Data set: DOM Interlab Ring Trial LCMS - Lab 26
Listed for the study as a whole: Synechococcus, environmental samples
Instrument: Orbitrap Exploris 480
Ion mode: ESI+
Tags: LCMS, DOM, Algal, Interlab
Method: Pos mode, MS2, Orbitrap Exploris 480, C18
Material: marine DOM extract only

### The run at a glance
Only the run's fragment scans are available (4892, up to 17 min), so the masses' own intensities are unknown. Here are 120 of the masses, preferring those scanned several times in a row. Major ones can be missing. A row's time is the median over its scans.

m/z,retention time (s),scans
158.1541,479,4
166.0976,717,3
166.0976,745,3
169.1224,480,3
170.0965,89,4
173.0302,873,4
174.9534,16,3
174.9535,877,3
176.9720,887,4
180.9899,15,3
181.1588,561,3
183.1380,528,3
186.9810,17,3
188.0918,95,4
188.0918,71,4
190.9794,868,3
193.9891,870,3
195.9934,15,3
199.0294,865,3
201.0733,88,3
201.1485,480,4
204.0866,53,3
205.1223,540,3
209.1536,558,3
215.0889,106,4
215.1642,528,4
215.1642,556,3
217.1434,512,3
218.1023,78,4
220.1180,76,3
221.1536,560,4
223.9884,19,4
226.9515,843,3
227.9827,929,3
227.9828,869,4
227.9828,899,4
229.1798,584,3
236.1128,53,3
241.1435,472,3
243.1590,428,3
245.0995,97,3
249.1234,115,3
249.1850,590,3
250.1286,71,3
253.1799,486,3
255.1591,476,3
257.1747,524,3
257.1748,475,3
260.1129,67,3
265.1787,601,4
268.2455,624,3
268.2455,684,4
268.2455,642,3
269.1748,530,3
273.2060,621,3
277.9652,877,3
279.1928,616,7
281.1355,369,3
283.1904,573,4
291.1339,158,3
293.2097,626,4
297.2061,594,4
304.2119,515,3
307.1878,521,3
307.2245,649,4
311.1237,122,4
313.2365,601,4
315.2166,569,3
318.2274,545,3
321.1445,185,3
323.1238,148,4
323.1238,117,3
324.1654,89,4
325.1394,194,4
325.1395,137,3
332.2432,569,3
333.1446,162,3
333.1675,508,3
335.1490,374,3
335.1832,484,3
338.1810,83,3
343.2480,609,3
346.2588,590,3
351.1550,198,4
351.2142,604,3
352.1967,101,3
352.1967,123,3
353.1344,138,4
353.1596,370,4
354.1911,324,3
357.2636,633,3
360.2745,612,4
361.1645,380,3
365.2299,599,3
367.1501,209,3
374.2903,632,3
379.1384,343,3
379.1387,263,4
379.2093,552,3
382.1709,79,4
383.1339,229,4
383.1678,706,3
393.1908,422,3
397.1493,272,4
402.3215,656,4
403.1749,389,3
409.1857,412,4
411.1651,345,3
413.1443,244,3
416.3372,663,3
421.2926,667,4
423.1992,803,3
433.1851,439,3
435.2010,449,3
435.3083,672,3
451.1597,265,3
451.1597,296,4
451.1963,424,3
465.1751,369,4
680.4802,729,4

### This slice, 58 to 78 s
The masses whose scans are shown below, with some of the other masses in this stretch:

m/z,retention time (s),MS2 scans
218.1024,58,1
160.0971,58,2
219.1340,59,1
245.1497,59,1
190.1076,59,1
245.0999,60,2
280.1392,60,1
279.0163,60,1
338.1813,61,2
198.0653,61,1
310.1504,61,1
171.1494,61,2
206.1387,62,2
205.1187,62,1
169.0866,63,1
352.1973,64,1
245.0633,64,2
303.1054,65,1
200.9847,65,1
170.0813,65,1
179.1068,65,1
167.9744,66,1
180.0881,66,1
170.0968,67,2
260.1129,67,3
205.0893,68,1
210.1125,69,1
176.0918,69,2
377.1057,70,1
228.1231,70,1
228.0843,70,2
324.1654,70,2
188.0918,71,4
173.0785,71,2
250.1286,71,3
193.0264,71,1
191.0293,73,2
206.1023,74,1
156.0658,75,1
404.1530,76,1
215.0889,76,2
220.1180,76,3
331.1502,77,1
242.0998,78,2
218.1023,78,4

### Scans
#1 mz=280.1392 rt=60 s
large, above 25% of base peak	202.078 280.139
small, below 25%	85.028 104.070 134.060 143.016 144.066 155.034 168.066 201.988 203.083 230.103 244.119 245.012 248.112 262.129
Tentative composition C11H22NO7+. This spectrum alone may not be enough to confirm it.

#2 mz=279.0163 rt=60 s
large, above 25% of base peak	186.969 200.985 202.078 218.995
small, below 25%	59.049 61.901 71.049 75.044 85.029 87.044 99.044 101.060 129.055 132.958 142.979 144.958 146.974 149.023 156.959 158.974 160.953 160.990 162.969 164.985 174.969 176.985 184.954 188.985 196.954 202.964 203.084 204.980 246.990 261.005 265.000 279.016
Neutral losses: CH4O to 246.990, C2H4O2 to 218.995. By mass alone: 87.044 C4H7O2+. Formula: undetermined. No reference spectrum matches.

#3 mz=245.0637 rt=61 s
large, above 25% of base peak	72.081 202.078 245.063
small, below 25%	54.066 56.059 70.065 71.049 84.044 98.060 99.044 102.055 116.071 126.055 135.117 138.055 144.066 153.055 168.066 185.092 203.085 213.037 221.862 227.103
By mass alone: 138.055 C7H8NO2+, 84.044 C4H6NO+, 70.065 C4H8N+. Formula: undetermined. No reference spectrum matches.

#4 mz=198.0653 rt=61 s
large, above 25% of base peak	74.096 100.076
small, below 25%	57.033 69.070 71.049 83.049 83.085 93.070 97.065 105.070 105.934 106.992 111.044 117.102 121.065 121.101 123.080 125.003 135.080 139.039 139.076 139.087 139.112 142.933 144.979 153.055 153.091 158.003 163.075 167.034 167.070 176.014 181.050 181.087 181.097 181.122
By mass alone: 93.070 C7H9+. Formula: undetermined. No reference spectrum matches.

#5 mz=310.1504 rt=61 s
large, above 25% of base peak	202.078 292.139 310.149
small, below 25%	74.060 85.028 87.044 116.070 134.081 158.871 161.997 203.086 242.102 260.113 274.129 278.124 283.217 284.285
Tentative composition C12H24NO8+. A better scan would help confirm this. Some main peaks are unassigned, so the spectrum may be mixed.

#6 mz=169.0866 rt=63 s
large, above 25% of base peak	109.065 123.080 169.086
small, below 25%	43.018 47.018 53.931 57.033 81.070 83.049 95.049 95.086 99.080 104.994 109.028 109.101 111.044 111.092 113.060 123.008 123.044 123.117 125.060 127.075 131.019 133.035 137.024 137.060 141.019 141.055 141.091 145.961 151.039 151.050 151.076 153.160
Likely formula C9H12O3 ([M+H]+, ion C9H13O3+).
Fragment ions:
m/z 43.018 C2H3O+ loss of C7H10O2
m/z 81.070 C6H9+ loss of C3H4O3
m/z 95.049 C6H7O+ loss of C3H6O2
m/z 95.086 C7H11+ loss of C2H2O3
m/z 99.080 C6H11O+ loss of C3H2O2
m/z 109.028 C6H5O2+ loss of C3H8O
m/z 109.065 C7H9O+ loss of C2H4O2
m/z 111.044 C6H7O2+ loss of C3H6O
m/z 113.060 C6H9O2+ loss of C3H4O
m/z 123.044 C7H7O2+ loss of C2H6O
m/z 123.080 C8H11O+ loss of CH2O2
m/z 125.060 C7H9O2+ loss of C2H4O
m/z 127.075 C7H11O2+ loss of C2H2O
m/z 137.060 C8H9O2+ loss of CH4O
m/z 141.055 C7H9O3+ loss of C2H4
m/z 141.091 C8H13O2+ loss of CO
m/z 151.076 C9H11O2+ loss of H2O
m/z 169.086 C9H13O3+ (precursor)
Ranked candidates for C9H12O3 [M+H]+:
3-methyl-2-(3-oxobutyl)-2H-furan-5-one, CC(=O)CCC1OC(=O)C=C1C: 27%
3,5-dimethyl-5-(2-oxopropyl)furan-2-one, CC(=O)CC1(C)C=C(C)C(=O)O1: 14%
CC(=O)CCC1=C(C)COC1=O (in silico): 5%
other: 54%

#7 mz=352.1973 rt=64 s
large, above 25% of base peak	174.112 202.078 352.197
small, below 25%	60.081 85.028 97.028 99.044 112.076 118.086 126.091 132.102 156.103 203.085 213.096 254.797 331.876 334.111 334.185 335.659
By mass alone: 174.112 C8H16NO3+, 118.086 C5H12NO2+, 60.081 C3H10N+. Formula: undetermined. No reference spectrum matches.

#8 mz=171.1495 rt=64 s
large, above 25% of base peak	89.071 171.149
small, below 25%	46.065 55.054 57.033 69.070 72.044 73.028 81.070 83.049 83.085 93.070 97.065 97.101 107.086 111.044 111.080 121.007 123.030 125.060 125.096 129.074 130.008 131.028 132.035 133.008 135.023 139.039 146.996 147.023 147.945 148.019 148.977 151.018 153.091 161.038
Tentative composition C9H19N2O+.
Fragment ions:
m/z 46.065 C2H8N+ loss of C7H11NO
m/z 55.054 C4H7+ loss of C5H12N2O
m/z 57.033 C3H5O+ loss of C6H14N2
m/z 69.070 C5H9+ loss of C4H10N2O
m/z 72.044 C3H6NO+ loss of C6H13N
m/z 81.070 C6H9+ loss of C3H10N2O
m/z 83.049 C5H7O+ loss of C4H12N2
m/z 83.085 C6H11+ loss of C3H8N2O
m/z 89.071 C3H9N2O+ loss of C6H10
m/z 93.070 C7H9+
m/z 97.065 C6H9O+ loss of C3H10N2
m/z 97.101 C7H13+ loss of C2H6N2O
m/z 107.086 C8H11+
m/z 111.080 C7H11O+ loss of C2H8N2
m/z 125.096 C8H13O+ loss of CH6N2
m/z 171.149 C9H19N2O+ (precursor)

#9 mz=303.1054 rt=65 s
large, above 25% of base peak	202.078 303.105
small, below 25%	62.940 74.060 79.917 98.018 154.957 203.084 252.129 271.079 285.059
Ranked ion formulas (unconfirmed): C17H19O3S+, score 0.09. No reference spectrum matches.

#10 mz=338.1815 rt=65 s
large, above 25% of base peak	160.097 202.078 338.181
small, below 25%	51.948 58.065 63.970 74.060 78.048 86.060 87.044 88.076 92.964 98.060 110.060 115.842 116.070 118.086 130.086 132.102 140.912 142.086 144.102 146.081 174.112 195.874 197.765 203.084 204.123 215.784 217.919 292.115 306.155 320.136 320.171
Likely formula C14H27NO8 ([M+H]+, ion C14H28NO8+).

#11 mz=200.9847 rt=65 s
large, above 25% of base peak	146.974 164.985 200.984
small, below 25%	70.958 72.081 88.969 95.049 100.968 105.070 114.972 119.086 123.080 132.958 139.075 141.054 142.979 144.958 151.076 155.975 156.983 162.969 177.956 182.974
Reads as inorganic or metal-containing ion.

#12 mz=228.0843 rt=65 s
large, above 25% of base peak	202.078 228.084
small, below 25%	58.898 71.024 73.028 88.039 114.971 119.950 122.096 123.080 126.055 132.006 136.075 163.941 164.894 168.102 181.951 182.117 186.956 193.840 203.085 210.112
The ion is C8H15NNaO5+. This ion alone may not settle the call.

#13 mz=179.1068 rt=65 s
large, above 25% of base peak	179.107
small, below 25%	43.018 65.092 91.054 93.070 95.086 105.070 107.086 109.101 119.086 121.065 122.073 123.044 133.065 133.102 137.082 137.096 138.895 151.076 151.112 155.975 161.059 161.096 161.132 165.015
The ion is C11H15O2+.
Fragment ions:
m/z 43.018 C2H3O+ loss of C9H12O
m/z 91.054 C7H7+ loss of C4H8O2
m/z 93.070 C7H9+ loss of C4H6O2
m/z 95.086 C7H11+ loss of C4H4O2
m/z 105.070 C8H9+ loss of C3H6O2
m/z 107.086 C8H11+ loss of C3H4O2
m/z 109.101 C8H13+ loss of C3H2O2
m/z 119.086 C9H11+ loss of C2H4O2
m/z 121.065 C8H9O+ loss of C3H6O
m/z 122.073 C8H10O+•
m/z 123.044 C7H7O2+ loss of C4H8
m/z 133.065 C9H9O+ loss of C2H6O
m/z 133.102 C10H13+ loss of CH2O2
m/z 137.096 C9H13O+ loss of C2H2O
m/z 151.076 C9H11O2+ loss of C2H4
m/z 151.112 C10H15O+ loss of CO
m/z 161.096 C11H13O+ loss of H2O
m/z 179.107 C11H15O2+ (precursor)

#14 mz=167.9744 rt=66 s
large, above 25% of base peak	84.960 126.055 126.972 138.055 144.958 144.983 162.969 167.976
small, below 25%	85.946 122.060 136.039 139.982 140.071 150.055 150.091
Likely iron adduct ion: FeC5H6NO2+.

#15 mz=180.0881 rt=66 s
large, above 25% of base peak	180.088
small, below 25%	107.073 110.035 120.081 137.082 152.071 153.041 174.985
Likely formula C7H9N5O ([M+H]+, ion C7H10N5O+).

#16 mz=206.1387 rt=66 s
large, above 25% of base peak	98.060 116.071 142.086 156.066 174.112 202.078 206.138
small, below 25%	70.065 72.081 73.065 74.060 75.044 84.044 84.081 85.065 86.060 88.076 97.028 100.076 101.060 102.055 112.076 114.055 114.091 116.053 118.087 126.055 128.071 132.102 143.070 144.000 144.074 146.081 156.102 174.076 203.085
Likely formula C9H19NO4 ([M+H]+, ion C9H20NO4+).
Fragment ions:
m/z 73.065 C4H9O+ loss of C5H11NO3
m/z 74.060 C3H8NO+ loss of C6H12O3
m/z 75.044 C3H7O2+ loss of C6H13NO2
m/z 84.044 C4H6NO+
m/z 84.081 C5H10N+ loss of C4H10O4
m/z 86.060 C4H8NO+ loss of C5H12O3
m/z 88.076 C4H10NO+ loss of C5H10O3
m/z 98.060 C5H8NO+
m/z 100.076 C5H10NO+ loss of C4H10O3
m/z 101.060 C5H9O2+ loss of C4H11NO2
m/z 102.055 C4H8NO2+ loss of C5H12O2
m/z 112.076 C6H10NO+
m/z 114.091 C6H12NO+ loss of C3H8O3
m/z 116.071 C5H10NO2+ loss of C4H10O2
m/z 126.055 C6H8NO2+
m/z 132.102 C6H14NO2+ loss of C3H6O2
m/z 142.086 C7H12NO2+
m/z 174.112 C8H16NO3+ loss of CH4O
m/z 206.138 C9H20NO4+ (precursor)

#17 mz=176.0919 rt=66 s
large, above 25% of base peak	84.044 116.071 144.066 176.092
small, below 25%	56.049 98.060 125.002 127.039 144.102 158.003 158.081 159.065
Tentatively dimethyl 2-aminopentanedioate, COC(=O)CCC(N)C(=O)OC (C7H13NO4, [M+H]+).
Fragment ions:
m/z 56.049 C3H6N+ loss of C4H8O4
m/z 84.044 C4H6NO+ loss of C3H8O3
m/z 116.071 C5H10NO2+ loss of C2H4O2
m/z 144.066 C6H10NO3+ loss of CH4O
m/z 158.081 C7H12NO3+ loss of H2O
m/z 159.065 C7H11O4+ loss of NH3
m/z 176.092 C7H14NO4+ (precursor)
Ranked candidates for C7H13NO4 [M+H]+:
dimethyl 2-aminopentanedioate, COC(=O)CCC(N)C(=O)OC: 70%
other: 30%

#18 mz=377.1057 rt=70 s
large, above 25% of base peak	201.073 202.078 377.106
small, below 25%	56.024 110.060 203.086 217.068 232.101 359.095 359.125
Neutral losses: C6H8O6 to 201.073. Ranked ion formulas (unconfirmed): C19H21O6S+, score 0.48. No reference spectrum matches.

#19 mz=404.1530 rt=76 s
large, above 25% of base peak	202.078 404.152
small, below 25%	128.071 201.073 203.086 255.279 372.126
Neutral losses: CH4O to 372.126. Ranked ion formulas (unconfirmed): C21H26NO5S+, score 0.88. The first would be C21H25NO5S as [M+H]+. Assuming C21H26NO5S+: assigned product ions: 372.126 C20H22NO4S+, 201.073 C13H13S+, 128.071 C6H10NO2+. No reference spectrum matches.

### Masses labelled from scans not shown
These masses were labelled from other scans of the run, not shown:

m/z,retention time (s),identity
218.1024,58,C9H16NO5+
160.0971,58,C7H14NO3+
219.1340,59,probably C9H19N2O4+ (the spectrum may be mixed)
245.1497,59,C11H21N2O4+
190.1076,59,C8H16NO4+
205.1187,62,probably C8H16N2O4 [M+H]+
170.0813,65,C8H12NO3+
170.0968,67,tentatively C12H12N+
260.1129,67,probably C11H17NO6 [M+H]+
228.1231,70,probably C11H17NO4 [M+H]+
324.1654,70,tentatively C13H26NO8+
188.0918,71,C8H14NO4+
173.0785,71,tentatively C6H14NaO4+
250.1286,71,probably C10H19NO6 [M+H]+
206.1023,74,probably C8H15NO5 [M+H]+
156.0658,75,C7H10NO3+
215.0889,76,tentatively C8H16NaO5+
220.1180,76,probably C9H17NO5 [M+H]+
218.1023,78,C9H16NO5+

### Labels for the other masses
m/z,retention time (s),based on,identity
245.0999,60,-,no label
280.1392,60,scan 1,tentatively C11H22NO7+
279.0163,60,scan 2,no label
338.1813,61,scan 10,probably C14H27NO8 [M+H]+
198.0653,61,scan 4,no label
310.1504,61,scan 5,tentatively C12H24NO8+ (the spectrum may be mixed)
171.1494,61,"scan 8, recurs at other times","tentatively C9H19N2O+ (perhaps background, or a peak's tail)"
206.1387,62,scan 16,probably C9H19NO4 [M+H]+
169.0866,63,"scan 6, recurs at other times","probably C9H12O3 [M+H]+ (perhaps background, or a peak's tail)"
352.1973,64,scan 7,no label
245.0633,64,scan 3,no label
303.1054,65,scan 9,no label
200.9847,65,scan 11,probably an inorganic or metal-containing ion
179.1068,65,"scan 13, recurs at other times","C11H15O2+ (perhaps background, or a peak's tail)"
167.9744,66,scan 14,probably an iron adduct ion
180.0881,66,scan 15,probably C7H9N5O [M+H]+
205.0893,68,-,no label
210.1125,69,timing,probably [M+H-H2O]+ of the molecule that gives 228.1231 (C11H17NO4)
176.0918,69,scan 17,"tentatively dimethyl 2-aminopentanedioate, C7H13NO4 [M+H]+"
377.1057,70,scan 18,no label
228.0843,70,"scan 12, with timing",probably [M+Na]+ of the molecule that gives 206.1023 (C8H15NO5)
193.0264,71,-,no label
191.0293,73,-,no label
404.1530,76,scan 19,no label
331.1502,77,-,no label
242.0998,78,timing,probably [M+Na]+ of the molecule that gives 220.1180 (C9H17NO5)

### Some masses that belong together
- At 70 s, 2 masses probably come from one molecule, C11H17NO4: 228.1231 [M+H]+ and 210.1125 [M+H-H2O]+.
- At 74 s, 2 masses probably come from one molecule, C8H15NO5: 206.1023 [M+H]+ and 228.0843 [M+Na]+.
- At 76 s, 2 masses probably come from one molecule, C9H17NO5: 220.1180 [M+H]+ and 242.0998 [M+Na]+.